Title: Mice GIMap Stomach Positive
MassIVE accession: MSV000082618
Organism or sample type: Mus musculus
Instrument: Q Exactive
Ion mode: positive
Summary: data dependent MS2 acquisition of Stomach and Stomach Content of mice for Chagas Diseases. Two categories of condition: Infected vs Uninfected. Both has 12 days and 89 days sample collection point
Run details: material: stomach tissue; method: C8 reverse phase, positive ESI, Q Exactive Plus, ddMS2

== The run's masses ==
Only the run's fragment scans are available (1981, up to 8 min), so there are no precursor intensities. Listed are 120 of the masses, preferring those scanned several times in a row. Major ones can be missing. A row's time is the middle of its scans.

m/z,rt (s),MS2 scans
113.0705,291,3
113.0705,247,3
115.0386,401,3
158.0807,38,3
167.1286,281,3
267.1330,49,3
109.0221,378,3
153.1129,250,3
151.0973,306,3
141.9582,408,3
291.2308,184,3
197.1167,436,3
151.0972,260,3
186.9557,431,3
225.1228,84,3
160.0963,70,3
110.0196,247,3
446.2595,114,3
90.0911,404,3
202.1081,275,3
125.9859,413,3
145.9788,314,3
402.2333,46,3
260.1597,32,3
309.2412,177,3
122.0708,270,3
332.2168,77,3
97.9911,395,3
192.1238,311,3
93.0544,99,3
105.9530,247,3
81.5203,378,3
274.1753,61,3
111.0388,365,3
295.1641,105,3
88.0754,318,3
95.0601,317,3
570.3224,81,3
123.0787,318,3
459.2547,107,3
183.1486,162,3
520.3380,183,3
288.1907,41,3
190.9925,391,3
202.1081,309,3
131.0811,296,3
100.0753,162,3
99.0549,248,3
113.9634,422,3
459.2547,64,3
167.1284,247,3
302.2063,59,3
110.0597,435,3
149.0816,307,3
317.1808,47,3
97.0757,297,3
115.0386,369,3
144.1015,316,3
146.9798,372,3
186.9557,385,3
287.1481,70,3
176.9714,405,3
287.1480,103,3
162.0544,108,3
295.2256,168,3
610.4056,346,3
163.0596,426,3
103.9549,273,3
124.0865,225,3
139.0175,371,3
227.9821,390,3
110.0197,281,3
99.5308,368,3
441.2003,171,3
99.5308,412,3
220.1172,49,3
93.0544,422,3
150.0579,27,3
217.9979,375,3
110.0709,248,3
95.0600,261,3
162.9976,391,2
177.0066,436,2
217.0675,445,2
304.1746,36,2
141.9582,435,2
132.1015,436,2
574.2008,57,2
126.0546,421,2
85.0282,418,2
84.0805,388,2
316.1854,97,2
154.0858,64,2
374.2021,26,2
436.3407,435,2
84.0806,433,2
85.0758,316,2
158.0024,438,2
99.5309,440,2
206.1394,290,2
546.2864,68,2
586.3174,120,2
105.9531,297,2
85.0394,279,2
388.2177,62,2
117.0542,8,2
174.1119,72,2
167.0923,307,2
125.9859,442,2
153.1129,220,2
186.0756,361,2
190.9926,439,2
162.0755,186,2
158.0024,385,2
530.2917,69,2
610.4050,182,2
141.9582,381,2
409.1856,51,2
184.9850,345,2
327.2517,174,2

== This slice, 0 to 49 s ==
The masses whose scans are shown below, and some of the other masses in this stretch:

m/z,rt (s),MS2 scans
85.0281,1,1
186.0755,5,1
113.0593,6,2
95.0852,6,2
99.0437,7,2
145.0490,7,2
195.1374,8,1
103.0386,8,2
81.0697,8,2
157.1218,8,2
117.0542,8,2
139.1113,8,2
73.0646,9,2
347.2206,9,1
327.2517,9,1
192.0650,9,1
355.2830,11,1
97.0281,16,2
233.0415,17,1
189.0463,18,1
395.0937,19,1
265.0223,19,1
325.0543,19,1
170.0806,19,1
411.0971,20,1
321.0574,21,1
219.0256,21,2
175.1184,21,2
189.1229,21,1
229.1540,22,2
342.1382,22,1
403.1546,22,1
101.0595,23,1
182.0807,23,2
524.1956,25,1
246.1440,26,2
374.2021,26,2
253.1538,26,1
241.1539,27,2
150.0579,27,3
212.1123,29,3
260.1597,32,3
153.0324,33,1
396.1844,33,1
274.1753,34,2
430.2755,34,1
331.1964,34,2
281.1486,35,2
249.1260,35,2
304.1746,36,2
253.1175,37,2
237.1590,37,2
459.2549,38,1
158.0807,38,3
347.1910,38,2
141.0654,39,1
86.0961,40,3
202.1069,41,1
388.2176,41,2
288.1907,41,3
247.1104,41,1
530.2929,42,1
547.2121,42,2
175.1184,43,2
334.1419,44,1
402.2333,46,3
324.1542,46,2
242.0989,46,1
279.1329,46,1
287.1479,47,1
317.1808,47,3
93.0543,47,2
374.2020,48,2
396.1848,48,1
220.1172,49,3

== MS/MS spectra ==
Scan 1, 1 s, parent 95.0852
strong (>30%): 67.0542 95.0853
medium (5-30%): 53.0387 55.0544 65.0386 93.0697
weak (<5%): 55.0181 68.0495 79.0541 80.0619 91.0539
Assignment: Assigned product ions: 67.0542 C5H7+, 65.0386 C5H5+, 55.0544 C4H7+, 53.0387 C4H5+. Composition C7H11+; not identified further. Estimated probability 1.00.

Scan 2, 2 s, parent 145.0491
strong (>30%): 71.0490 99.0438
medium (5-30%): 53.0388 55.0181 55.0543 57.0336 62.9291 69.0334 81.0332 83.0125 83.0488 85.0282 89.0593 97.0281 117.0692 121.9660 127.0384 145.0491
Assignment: Fragments: 99.0438 C5H7O2+, 85.0282 C4H5O2+, 71.0490 C4H7O+. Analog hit: Monomethyl glutaric acid | COC(=O)CCCC(=O)O | [M+H-H2O]+ | delta +15.9949 | +O. Ion formula C6H9O4+. The scaffold is a hypothesis.

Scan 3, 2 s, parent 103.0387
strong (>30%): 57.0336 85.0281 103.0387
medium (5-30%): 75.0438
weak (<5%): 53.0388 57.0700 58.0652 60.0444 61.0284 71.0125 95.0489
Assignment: Assigned product ions: 85.0281 C4H5O2+, 57.0336 C3H5O+. Ion C4H7O3+, likely [M+H]+ of C4H6O3; structure open. Estimated probability 0.98.
Ranked candidates for C4H6O3 [M+H]+: 2-Oxobutyric acid, CCC(=O)C(=O)O 12%; 3-hydroxy-2-methoxyprop-2-enal, COC(C=O)=CO 10%; Methyl pyruvate, COC(=O)C(C)=O 5%; Acetoacetic acid, CC(=O)CC(=O)O 4%; not listed 69%

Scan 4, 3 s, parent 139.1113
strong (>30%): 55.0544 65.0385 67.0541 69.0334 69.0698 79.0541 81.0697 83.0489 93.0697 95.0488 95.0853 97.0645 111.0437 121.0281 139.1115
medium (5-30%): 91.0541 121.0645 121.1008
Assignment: Level 4: C9H15O+.

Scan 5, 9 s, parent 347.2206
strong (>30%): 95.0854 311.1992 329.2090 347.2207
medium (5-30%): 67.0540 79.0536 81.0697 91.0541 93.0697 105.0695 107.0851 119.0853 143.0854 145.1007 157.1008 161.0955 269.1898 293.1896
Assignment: Neutral losses: 2 H2O to 311.1992, 3 H2O to 293.1896. Assigned product ions: 311.1992 C21H27O2+, 161.0955 C11H13O+, 143.0854 C11H11+, 105.0695 C8H9+, 95.0854 C7H11+, 81.0697 C6H9+. Composition C21H31O4+; not identified further. Estimated probability 1.00. Likely class: Steroids and steroid derivatives.
Ranked candidates for C21H30O4 [M+H]+: CC(=O)C1CCC2C3=CC(=O)C4CC(O)CCC4(C)C3C(O)CC12C 8%; CC(=O)C1CCC2C3C(=O)C=C4CC(O)CCC4(C)C3C(O)CC12C 7%; CC(=O)C1CCC2C3=CC(=O)C4CC(O)C(O)CC4(C)C3CCC12C 4%; CC(=O)C1(O)CCC2C3C(=O)C=C4CC(O)CCC4(C)C3CCC21C 4%; not listed 77%

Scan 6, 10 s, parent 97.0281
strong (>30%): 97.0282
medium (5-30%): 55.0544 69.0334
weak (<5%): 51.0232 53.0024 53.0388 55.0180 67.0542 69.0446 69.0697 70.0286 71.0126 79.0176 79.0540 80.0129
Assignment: Composition C5H5O2+; not identified further. Possibly formed in the source. Estimated probability 1.00.

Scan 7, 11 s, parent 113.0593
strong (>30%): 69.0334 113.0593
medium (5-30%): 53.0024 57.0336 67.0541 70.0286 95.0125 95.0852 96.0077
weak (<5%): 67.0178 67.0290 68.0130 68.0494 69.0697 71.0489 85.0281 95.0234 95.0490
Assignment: Composition C6H9O2+; not identified further. Estimated probability 1.00.

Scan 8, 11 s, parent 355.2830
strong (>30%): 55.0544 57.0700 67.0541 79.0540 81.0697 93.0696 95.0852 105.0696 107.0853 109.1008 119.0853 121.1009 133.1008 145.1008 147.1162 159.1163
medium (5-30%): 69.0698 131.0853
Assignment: Composition C21H39O4+; not identified further. Estimated probability 1.00.

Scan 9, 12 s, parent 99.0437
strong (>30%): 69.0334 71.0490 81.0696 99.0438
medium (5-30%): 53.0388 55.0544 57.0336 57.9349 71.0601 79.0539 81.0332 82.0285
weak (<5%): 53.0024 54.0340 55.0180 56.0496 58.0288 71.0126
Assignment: Assigned product ions: 71.0490 C4H7O+, 69.0334 C4H5O+. Composition C5H7O2+; not identified further. Possibly formed in the source. Estimated probability 0.91.

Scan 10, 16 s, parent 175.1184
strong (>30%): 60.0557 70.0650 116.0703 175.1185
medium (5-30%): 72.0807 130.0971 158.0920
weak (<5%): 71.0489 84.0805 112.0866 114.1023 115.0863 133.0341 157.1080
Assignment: [M+H]+, C6H14N4O2, N=C(N)NCCCC(N)C(=O)O, Arginine [level 2]. Class: Organic acids and derivatives > Carboxylic acids and derivatives.

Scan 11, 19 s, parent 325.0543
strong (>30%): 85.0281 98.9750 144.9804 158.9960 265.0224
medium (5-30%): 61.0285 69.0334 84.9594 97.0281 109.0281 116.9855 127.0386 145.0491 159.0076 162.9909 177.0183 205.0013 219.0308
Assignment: Low-mass fragments fit 145.0491 C6H9O4+, 127.0386 C6H7O3+, 97.0281 C5H5O2+, 85.0281 C4H5O2+, 69.0334 C4H5O+.

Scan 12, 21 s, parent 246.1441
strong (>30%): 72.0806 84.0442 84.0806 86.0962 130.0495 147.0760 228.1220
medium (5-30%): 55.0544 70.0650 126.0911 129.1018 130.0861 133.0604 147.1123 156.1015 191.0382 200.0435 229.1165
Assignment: Ion C10H20N3O4+, likely [M+H]+ of C10H19N3O4; structure open. Estimated probability 0.92. Likely class: Carboxylic acids and derivatives.

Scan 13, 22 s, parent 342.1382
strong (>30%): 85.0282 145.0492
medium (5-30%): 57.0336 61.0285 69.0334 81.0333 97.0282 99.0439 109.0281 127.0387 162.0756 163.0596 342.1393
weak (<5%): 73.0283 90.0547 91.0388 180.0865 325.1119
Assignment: Ion C12H24NO10+, likely [M+NH4]+ of C12H20O10; structure open. Estimated probability 0.95.
Ranked candidates for C12H20O10 [M+NH4]+: bis-fructose 2',1:2,1'-dianhydride, OCC1OC2(COC3(CO2)OC(CO)C(O)C3O)C(O)C1O 11%; OCC1OC(O)C(O)C(O)C1OC1OC2COC(C2O)C1O 10%; OCC1OC2OCC3(OCC(O)C(O)C3O)OC2C(O)C1O 10%; OCC1OC2OC3C(OC(CO)C(O)C3O)OC2C(O)C1O 10%; OCC1OC2OCC3(OC(CO)C(O)C3O)OC2C(O)C1O 9%; not listed 50%

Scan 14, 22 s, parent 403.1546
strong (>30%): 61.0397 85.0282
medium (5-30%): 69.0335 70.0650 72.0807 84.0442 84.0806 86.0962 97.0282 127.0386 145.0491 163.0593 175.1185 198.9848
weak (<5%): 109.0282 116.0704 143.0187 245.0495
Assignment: Low-mass fragments fit 145.0491 C6H9O4+, 127.0386 C6H7O3+, 86.0962 C5H12N+, 85.0282 C4H5O2+, 70.0650 C4H8N+. Often a marker: 70.0650 (proline immonium); isomers are possible. Tentative formulas, best first: C13H27N2O12+ 0.36.

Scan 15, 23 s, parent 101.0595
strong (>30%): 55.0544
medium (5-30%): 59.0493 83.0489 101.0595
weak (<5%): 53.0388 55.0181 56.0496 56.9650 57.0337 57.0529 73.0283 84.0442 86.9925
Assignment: Composition C5H9O2+; not identified further. Estimated probability 1.00. Likely class: Lactones.

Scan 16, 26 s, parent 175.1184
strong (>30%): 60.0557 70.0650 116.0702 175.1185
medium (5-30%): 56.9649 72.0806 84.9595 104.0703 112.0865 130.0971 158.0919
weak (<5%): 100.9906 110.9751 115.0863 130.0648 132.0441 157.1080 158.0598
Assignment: [M+H]+, C6H14N4O2, N=C(N)NCCCC(N)C(=O)O, Arginine [level 2]. Class: Carboxylic acids and derivatives.

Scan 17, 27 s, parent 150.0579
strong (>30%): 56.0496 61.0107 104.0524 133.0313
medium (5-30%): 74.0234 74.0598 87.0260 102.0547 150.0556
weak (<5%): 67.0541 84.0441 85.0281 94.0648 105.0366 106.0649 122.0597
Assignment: Methionine, C5H11NO2S, [M+H]+, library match (level 2). SMILES CSCCC(N)C(=O)O. (Carboxylic acids and derivatives)

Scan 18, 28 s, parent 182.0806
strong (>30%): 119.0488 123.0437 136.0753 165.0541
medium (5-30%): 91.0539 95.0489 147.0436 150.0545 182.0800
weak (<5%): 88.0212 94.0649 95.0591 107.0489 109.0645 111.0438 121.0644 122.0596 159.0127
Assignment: Composition C9H12NO3+; not identified further. Estimated probability 1.00. Likely class: Carboxylic acids and derivatives. Possibly formed in the source.

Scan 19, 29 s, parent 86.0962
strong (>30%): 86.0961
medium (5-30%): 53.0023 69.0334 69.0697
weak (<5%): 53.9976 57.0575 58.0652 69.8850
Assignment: Composition C5H12N+; not identified further. Possibly formed in the source. Estimated probability 1.00.

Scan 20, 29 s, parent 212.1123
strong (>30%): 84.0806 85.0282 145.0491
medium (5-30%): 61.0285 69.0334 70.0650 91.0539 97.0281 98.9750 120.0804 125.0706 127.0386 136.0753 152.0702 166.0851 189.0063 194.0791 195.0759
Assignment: Composition C7H18NO6+; not identified further. Estimated probability 1.00. Likely class: Organooxygen compounds.

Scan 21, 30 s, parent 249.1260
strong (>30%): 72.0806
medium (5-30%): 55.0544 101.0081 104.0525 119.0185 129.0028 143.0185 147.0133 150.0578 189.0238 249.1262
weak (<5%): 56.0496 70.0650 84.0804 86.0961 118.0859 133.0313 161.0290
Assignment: Ion C10H21N2O3S+, likely [M+H]+ of C10H20N2O3S; structure open. Estimated probability 0.99. Likely class: Carboxylic acids and derivatives.

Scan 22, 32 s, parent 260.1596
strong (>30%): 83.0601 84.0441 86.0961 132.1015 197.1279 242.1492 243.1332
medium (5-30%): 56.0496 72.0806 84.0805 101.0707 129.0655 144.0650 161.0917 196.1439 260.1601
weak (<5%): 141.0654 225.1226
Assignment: Assigned product ions: 242.1492 C11H20N3O3+, 86.0961 C5H12N+, 84.0441 C4H6NO+. Ion C11H22N3O4+, likely [M+H]+ of C11H21N3O4; structure open. Estimated probability 0.97. Likely class: Carboxylic acids and derivatives.
Ranked candidates for C11H21N3O4 [M+H]+: Gln-Ile, CCC(C)C(NC(=O)C(N)CCC(N)=O)C(=O)O 10%; Gln-Leu, CC(C)CC(NC(=O)C(N)CCC(N)=O)C(=O)O 6%; not listed 84%

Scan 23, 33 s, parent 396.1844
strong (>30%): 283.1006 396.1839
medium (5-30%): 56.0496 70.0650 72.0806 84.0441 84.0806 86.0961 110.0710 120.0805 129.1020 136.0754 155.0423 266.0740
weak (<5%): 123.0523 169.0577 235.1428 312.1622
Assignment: Peaks explained: 283.1006 C9H16N4NaO5+, 266.0740 C9H13N3NaO5+, 155.0423 C4H8N2NaO3+, 86.0961 C5H12N+, 84.0806 C5H10N+, 72.0806 C4H10N+. Ion C15H27N5NaO6+, likely [M+Na]+ of C15H27N5O6; structure open. Estimated probability 0.91. Likely class: Polypeptides.

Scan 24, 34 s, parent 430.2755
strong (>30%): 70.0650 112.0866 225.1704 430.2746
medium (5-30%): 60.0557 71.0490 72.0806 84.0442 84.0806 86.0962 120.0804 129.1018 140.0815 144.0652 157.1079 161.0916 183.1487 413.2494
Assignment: Ion C18H36N7O5+, likely [M+H]+ of C18H35N7O5; structure open. Estimated probability 0.97. Likely class: Polypeptides.

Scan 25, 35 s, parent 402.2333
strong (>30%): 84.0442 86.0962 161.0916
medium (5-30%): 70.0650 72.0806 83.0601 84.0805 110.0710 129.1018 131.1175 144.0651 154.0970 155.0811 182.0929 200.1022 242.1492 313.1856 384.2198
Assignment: Ion C17H32N5O6+, likely [M+H]+ of C17H31N5O6; structure open. Estimated probability 0.98. Likely class: Polypeptides.

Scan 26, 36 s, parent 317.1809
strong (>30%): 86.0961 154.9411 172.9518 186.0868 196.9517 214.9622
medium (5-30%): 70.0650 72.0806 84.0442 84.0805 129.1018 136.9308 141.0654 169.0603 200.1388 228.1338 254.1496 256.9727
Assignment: Fragment formulas: 186.0868 C7H12N3O3+, 86.0961 C5H12N+, 72.0806 C4H10N+. Ion C13H25N4O5+, likely [M+H]+ of C13H24N4O5; structure open. Estimated probability 0.97.

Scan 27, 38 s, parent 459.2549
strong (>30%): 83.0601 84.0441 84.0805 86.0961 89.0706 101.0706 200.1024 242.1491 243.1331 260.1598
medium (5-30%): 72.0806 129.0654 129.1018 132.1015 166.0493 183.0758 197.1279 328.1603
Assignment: Ion C19H35N6O7+, likely [M+H]+ of C19H34N6O7; structure open. Estimated probability 0.99. Likely class: Polypeptides.
Ranked candidates for C19H34N6O7 [M+H]+: CC(C)CC(NC(=O)C(CCC(N)=O)NC(=O)C(CCC(N)=O)NC(=O)C(C)N)C(=O)O (in silico) 15%; CCC(C)C(NC(=O)C(CCC(N)=O)NC(=O)C(CCC(N)=O)NC(=O)C(C)N)C(=O)O (in silico) 5%; not listed 80%

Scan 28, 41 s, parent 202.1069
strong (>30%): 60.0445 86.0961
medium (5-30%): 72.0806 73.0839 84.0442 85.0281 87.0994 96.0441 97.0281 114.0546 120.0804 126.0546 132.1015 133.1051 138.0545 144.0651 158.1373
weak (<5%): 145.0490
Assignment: Composition C9H16NO4+; not identified further. Estimated probability 0.90.

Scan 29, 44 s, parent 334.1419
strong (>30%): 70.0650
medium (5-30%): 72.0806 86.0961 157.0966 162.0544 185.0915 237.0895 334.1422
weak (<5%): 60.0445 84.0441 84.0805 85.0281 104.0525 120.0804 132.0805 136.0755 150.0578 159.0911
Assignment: Ion C13H24N3O5S+, likely [M+H]+ of C13H23N3O5S; structure open. Estimated probability 0.98. Likely class: Carboxylic acids and derivatives.
Ranked candidates for C13H23N3O5S [M+H]+: Pro-Ser-Met, CSCCC(NC(=O)C(CO)NC(=O)C1CCCN1)C(=O)O 43%; not listed 57%

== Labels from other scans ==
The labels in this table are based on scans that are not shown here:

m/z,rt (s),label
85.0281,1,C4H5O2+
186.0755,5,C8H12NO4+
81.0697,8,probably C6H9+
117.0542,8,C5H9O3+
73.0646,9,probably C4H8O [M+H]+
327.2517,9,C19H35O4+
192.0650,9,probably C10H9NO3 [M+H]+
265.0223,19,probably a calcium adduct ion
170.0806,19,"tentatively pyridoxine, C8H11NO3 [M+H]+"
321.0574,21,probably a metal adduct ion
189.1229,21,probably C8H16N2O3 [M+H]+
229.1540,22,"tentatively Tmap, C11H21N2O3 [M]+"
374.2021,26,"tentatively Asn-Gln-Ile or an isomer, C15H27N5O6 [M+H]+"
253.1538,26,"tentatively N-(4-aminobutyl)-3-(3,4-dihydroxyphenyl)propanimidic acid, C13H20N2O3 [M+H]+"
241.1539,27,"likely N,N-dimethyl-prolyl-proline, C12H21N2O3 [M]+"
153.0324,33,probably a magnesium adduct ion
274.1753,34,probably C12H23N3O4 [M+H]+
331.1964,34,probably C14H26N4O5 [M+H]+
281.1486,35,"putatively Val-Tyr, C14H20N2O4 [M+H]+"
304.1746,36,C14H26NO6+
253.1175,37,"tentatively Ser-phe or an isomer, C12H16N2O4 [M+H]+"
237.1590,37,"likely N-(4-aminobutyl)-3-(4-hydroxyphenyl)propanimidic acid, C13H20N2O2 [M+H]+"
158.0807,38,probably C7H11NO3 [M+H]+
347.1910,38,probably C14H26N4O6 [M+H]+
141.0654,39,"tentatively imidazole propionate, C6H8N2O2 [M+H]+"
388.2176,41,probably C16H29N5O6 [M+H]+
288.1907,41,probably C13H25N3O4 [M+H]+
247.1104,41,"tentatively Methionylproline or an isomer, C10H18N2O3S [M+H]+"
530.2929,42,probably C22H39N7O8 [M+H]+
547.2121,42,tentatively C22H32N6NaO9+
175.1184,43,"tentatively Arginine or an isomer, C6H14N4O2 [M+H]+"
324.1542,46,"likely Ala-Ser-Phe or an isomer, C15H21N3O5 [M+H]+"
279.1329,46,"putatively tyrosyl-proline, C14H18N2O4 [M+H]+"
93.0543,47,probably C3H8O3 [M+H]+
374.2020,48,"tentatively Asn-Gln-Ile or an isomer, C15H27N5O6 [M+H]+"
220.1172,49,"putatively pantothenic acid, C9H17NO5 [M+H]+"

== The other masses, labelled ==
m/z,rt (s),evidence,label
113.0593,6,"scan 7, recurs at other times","C6H9O2+ (perhaps background, or a peak's tail)"
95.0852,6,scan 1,C7H11+
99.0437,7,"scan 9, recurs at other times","C5H7O2+ (perhaps background, or a peak's tail)"
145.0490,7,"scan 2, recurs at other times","C6H9O4+ (perhaps background, or a peak's tail)"
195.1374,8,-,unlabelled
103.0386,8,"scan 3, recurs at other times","probably C4H6O3 [M+H]+ (perhaps background, or a peak's tail)"
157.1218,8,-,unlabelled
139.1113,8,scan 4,C9H15O+
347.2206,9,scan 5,C21H31O4+
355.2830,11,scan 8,C21H39O4+
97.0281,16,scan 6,C5H5O2+
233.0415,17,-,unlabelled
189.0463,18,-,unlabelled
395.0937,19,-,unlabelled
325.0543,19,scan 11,unlabelled
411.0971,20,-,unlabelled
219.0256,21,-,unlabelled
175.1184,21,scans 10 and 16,"putatively Arginine, C6H14N4O2 [M+H]+"
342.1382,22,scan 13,probably C12H20O10 [M+NH4]+
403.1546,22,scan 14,unlabelled
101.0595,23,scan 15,C5H9O2+
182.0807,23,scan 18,C9H12NO3+
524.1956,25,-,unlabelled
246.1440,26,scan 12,probably C10H19N3O4 [M+H]+
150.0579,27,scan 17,"putatively Methionine, C5H11NO2S [M+H]+"
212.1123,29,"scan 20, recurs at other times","C7H18NO6+ (perhaps background, or a peak's tail)"
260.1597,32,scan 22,probably C11H21N3O4 [M+H]+
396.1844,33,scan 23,probably C15H27N5O6 [M+Na]+
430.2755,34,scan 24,probably C18H35N7O5 [M+H]+
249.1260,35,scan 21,probably C10H20N2O3S [M+H]+
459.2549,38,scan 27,probably C19H34N6O7 [M+H]+
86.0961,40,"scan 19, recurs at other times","C5H12N+ (perhaps background, or a peak's tail)"
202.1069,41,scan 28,C9H16NO4+
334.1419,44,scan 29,probably C13H23N3O5S [M+H]+
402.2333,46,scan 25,probably C17H31N5O6 [M+H]+
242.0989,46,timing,probably [M+Na]+ of the molecule that gives 220.1172 (putatively pantothenic acid)
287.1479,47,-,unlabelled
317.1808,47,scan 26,probably C13H24N4O5 [M+H]+
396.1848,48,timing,probably [M+Na]+ of the molecule that gives 374.2020 (tentatively Asn-Gln-Ile or an isomer)

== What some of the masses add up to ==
- At 48 s, 2 masses probably come from one molecule, tentatively Asn-Gln-Ile or an isomer (C15H27N5O6): 374.2020 [M+H]+ and 396.1848 [M+Na]+.
- At 49 s, 2 masses probably come from one molecule, putatively pantothenic acid (C9H17NO5): 220.1172 [M+H]+ and 242.0989 [M+Na]+.